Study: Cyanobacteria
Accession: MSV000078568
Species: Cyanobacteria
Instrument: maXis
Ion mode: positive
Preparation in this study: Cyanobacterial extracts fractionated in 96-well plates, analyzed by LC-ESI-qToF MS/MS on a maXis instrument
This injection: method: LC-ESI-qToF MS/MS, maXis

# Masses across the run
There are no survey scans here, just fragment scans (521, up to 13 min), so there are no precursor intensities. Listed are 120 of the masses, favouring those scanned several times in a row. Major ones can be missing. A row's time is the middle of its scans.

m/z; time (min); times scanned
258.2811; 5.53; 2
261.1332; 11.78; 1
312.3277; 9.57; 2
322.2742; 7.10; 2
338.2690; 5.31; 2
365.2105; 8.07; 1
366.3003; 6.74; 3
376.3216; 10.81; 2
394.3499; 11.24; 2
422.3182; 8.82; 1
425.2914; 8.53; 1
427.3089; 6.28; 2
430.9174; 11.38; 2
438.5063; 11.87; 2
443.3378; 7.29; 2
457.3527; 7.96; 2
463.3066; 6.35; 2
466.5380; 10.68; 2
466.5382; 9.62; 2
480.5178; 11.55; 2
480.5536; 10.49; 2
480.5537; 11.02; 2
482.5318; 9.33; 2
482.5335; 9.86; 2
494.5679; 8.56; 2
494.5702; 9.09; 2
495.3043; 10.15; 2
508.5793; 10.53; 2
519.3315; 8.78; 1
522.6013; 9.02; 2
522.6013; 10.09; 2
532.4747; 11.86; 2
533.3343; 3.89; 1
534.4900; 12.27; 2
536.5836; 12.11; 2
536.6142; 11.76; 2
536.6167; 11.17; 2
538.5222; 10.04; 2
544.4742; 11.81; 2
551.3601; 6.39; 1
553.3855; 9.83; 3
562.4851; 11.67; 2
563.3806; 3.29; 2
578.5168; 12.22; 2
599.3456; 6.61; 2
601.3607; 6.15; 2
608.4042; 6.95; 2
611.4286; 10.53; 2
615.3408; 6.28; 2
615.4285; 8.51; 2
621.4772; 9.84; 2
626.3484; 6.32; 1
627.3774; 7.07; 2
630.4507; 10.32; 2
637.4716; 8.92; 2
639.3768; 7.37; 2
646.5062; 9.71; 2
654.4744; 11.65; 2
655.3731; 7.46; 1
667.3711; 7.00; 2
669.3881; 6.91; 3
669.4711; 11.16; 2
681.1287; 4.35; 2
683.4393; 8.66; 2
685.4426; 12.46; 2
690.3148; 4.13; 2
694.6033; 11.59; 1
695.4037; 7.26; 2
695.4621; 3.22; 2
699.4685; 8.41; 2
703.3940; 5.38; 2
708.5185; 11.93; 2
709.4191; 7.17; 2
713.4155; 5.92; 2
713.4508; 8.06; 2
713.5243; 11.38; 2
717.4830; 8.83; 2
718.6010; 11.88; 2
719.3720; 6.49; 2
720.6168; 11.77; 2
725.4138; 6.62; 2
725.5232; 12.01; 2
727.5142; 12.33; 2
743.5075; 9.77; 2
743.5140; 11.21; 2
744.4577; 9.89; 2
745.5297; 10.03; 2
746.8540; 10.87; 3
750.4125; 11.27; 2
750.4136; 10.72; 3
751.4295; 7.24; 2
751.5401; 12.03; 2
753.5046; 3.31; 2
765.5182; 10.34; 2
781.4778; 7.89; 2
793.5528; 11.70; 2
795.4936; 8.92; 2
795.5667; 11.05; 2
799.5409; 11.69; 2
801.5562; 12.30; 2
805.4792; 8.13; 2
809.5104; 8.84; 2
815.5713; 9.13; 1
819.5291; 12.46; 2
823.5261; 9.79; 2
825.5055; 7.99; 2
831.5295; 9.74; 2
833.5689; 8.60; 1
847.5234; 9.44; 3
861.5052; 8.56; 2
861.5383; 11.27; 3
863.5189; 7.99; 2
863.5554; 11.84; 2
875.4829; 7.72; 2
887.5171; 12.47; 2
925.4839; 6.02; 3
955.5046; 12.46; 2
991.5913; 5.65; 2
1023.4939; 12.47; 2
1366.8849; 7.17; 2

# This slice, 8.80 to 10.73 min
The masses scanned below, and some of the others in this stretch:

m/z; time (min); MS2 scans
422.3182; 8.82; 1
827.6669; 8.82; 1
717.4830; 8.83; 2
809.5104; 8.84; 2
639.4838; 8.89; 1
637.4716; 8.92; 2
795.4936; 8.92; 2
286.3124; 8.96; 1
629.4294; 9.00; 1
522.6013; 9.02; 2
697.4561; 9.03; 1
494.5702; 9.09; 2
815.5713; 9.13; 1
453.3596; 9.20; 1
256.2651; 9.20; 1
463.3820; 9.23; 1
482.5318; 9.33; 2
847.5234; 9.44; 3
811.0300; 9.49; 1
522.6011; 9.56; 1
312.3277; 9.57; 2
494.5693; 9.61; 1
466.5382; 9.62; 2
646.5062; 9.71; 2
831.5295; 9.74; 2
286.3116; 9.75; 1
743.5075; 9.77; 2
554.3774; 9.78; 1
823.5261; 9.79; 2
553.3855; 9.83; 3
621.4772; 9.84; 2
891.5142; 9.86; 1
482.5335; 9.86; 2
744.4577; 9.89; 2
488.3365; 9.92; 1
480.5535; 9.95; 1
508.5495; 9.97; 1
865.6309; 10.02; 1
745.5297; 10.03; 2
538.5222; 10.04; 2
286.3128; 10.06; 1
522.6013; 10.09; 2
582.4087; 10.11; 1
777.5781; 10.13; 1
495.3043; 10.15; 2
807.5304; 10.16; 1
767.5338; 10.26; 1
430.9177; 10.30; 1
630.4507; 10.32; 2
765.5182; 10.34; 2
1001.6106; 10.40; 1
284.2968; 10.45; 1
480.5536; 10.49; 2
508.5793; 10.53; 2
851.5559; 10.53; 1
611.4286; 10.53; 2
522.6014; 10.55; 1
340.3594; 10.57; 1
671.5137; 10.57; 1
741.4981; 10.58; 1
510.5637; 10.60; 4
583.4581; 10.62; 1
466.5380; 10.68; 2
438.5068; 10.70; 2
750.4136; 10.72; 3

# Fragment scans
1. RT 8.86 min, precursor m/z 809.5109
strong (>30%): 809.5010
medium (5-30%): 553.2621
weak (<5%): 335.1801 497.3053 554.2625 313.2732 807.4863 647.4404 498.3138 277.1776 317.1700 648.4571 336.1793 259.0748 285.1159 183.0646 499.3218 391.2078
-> Tentative composition C46H75NaO8P+. This ion alone may not settle the call. Confidence 0.52.
Annotated peaks: 313.2732: C19H37O3+; 553.2621: C30H43NaO6P+; 809.5010: C46H75NaO8P+ (precursor)

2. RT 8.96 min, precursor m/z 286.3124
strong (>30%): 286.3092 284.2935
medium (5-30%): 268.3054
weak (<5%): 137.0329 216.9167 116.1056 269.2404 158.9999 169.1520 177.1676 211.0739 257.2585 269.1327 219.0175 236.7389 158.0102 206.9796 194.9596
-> Tentative composition C18H40NO+. A better scan would help confirm this.

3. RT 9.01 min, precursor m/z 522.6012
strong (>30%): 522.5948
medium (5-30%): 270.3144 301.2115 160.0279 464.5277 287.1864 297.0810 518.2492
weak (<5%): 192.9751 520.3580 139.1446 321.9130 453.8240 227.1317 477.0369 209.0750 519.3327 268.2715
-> Tentative composition C36H76N+. A better scan would help confirm this.

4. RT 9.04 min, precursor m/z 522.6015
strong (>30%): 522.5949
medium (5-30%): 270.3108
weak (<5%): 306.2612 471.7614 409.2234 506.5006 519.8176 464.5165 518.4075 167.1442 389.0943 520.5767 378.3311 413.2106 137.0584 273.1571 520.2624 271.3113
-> Tentative composition C36H76N+. A better scan would help confirm this.

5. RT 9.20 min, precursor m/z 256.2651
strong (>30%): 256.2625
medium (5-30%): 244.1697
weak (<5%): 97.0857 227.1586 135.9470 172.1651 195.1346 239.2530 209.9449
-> Tentative composition C16H34NO+. A better scan would help confirm this.

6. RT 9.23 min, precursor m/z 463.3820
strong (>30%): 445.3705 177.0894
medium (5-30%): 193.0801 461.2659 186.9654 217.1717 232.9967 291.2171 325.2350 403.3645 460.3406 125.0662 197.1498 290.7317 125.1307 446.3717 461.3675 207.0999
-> Tentative composition C29H51O4+. A better scan would help confirm this. Some main peaks are unassigned, so the spectrum may be mixed.

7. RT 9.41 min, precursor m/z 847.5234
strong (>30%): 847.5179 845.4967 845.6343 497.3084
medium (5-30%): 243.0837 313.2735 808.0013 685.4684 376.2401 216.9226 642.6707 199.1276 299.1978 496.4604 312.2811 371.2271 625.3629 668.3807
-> Tentative composition C46H81KO9P+. This ion alone may not settle the call.

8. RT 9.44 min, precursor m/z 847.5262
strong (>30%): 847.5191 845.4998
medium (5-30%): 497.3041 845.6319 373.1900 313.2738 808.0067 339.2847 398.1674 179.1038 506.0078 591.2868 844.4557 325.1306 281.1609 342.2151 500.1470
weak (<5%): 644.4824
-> Tentative composition C46H81KO9P+. This ion alone may not settle the call.

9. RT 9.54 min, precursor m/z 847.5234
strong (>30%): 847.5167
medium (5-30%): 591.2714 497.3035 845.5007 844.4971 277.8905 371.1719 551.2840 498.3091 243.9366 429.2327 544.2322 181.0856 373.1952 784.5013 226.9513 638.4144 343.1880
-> Tentative composition C46H81KO9P+. This ion alone may not settle the call. Confidence 0.62.
Annotated peaks: 181.0856: C10H13O3+; 226.9513: C6H5KO5P+; 551.2840: C28H49KO6P+; 847.5167: C46H81KO9P+ (precursor)

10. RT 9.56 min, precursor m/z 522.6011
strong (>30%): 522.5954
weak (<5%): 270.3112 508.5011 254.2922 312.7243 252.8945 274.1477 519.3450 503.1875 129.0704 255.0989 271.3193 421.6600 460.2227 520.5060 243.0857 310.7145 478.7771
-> Tentative composition C36H76N+. A better scan would help confirm this.

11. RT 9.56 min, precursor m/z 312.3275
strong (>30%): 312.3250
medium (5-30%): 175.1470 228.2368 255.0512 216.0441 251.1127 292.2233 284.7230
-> Tentative composition C20H42NO+. A better scan would help confirm this.

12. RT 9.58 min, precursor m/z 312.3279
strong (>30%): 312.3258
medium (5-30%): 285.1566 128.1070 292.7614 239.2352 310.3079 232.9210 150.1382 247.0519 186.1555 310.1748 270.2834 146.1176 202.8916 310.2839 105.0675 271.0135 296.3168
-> Tentative composition C20H42NO+. A better scan would help confirm this.

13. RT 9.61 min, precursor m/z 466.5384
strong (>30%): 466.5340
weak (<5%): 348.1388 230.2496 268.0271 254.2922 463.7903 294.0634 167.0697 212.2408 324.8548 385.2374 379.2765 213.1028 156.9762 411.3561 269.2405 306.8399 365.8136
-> Tentative composition C32H68N+. A better scan would help confirm this.

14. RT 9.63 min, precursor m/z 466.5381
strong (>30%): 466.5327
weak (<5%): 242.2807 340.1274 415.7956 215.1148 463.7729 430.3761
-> Tentative composition C32H68N+. A better scan would help confirm this.

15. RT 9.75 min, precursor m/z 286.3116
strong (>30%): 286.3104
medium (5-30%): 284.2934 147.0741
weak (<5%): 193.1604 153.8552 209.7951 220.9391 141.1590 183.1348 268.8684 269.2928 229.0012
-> Tentative composition C18H40NO+. A better scan would help confirm this.

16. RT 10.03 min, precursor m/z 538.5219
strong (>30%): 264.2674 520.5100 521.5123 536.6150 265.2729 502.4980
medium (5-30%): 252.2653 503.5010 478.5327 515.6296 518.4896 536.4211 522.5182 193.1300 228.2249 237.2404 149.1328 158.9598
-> Probably Cer 34:1;O2, C34H67NO3, as [M+H]+. Confidence 0.75.
Annotated peaks: 149.1328: C11H17+; 264.2674: C18H34N+; 502.4980: C34H64NO+ (2 H2O lost); 520.5100: C34H66NO2+ (H2O lost)

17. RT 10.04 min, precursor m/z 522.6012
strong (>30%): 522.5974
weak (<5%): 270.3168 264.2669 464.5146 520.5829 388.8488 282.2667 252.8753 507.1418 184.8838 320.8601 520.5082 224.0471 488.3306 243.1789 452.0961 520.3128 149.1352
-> Tentative composition C36H76N+. A better scan would help confirm this.

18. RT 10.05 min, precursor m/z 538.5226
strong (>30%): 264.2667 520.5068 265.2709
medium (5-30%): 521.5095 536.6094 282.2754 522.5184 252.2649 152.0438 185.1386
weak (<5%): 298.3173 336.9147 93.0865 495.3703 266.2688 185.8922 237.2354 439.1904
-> A weak lead: Cer 34:1;O2, C34H67NO3, [M+H]+. A better scan would help confirm this. Confidence 0.69.
Annotated peaks: 264.2667: C18H34N+; 520.5068: C34H66NO2+ (H2O lost)

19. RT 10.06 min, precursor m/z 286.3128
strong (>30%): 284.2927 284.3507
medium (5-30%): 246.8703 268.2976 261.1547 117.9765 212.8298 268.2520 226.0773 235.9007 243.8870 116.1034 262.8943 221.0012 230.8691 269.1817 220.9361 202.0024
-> Tentative composition C18H40NO+. A better scan would help confirm this.

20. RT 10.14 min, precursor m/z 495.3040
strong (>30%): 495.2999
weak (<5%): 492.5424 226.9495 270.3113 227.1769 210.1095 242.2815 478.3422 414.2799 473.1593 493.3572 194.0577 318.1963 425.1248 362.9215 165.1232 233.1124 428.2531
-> Tentative composition C29H45NaO3P+. This ion alone may not settle the call.

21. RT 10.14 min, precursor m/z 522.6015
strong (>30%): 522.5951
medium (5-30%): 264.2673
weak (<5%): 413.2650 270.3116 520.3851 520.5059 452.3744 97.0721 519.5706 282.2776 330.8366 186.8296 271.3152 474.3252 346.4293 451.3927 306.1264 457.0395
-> Tentative composition C36H76N+. A better scan would help confirm this.

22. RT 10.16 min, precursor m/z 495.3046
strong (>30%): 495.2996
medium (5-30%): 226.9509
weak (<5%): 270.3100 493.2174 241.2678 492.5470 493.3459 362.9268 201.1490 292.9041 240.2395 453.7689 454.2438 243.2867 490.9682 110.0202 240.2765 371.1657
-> Tentative composition C29H45NaO3P+. This ion alone may not settle the call.

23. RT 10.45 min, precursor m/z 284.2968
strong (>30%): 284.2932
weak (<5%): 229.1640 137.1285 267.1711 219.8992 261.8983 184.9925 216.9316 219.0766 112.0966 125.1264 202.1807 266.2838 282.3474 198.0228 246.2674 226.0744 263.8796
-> Ion formula C18H38NO+; adduct and structure open. A better scan would help confirm this.

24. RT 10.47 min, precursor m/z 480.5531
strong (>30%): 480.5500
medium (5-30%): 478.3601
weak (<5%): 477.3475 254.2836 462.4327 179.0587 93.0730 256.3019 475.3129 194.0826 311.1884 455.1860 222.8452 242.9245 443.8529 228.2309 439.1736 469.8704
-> Tentative composition C33H70N+. A better scan would help confirm this.

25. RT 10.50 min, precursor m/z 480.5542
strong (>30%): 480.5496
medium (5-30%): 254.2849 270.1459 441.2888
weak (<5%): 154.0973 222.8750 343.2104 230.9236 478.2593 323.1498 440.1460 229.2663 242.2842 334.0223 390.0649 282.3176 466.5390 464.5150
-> Tentative composition C33H70N+. A better scan would help confirm this.

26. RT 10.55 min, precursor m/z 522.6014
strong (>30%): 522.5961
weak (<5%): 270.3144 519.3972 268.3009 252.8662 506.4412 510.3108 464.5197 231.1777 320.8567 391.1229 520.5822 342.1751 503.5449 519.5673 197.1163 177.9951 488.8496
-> Tentative composition C36H76N+. A better scan would help confirm this.

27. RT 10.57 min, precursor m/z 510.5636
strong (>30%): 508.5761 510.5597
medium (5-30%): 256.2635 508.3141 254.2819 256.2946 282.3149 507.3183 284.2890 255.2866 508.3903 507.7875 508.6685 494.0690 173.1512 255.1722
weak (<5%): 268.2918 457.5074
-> Tentative composition C34H72NO+. A better scan would help confirm this.

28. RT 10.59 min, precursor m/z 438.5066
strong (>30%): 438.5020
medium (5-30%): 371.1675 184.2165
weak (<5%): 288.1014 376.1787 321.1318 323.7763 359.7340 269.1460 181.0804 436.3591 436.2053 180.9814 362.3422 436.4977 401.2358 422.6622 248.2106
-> Tentative composition C30H64N+. A better scan would help confirm this.

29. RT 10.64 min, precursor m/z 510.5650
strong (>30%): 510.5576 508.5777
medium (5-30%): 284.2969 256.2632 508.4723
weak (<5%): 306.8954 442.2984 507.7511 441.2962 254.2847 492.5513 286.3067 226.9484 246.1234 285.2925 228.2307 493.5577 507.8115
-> Tentative composition C34H72NO+. A better scan would help confirm this.

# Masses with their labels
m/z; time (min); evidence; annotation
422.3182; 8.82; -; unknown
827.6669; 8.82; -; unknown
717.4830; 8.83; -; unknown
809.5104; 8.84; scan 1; tentatively C46H75NaO8P+
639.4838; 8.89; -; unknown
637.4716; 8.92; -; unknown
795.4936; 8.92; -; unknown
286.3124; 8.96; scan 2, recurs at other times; tentatively C18H40NO+ (perhaps background, or a peak's tail)
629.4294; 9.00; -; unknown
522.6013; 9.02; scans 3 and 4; tentatively C36H76N+
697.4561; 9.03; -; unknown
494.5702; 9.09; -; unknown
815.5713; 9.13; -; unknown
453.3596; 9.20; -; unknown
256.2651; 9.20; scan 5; tentatively C16H34NO+
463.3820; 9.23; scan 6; tentatively C29H51O4+ (the spectrum may be mixed)
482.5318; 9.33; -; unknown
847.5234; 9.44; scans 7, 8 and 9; tentatively C46H81KO9P+
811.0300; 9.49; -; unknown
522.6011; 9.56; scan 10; tentatively C36H76N+
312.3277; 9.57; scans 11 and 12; tentatively C20H42NO+
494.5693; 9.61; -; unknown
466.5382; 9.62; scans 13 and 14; tentatively C32H68N+
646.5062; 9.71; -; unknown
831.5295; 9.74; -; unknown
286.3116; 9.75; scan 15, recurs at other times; tentatively C18H40NO+ (perhaps background, or a peak's tail)
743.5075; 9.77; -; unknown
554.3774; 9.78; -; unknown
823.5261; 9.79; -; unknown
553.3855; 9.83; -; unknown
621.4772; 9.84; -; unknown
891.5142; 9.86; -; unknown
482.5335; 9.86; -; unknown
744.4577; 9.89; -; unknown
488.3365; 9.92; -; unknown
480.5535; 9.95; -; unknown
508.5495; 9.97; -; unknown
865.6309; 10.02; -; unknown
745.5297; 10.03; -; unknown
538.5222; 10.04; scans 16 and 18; likely Cer 34:1;O2, C34H67NO3 [M+H]+
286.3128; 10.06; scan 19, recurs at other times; tentatively C18H40NO+ (perhaps background, or a peak's tail)
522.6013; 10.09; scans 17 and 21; tentatively C36H76N+
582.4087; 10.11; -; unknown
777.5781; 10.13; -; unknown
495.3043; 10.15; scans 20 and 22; tentatively C29H45NaO3P+
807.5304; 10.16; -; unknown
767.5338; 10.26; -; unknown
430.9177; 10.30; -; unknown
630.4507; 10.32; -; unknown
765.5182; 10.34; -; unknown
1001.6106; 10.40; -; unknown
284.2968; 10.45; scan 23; probably C18H38NO+
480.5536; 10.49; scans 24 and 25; tentatively C33H70N+
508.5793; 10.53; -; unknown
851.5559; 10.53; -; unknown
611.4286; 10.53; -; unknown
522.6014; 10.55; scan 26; tentatively C36H76N+
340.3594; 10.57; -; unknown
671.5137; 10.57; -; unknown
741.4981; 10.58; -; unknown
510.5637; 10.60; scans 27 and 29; tentatively C34H72NO+
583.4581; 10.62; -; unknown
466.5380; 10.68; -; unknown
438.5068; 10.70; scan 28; tentatively C30H64N+
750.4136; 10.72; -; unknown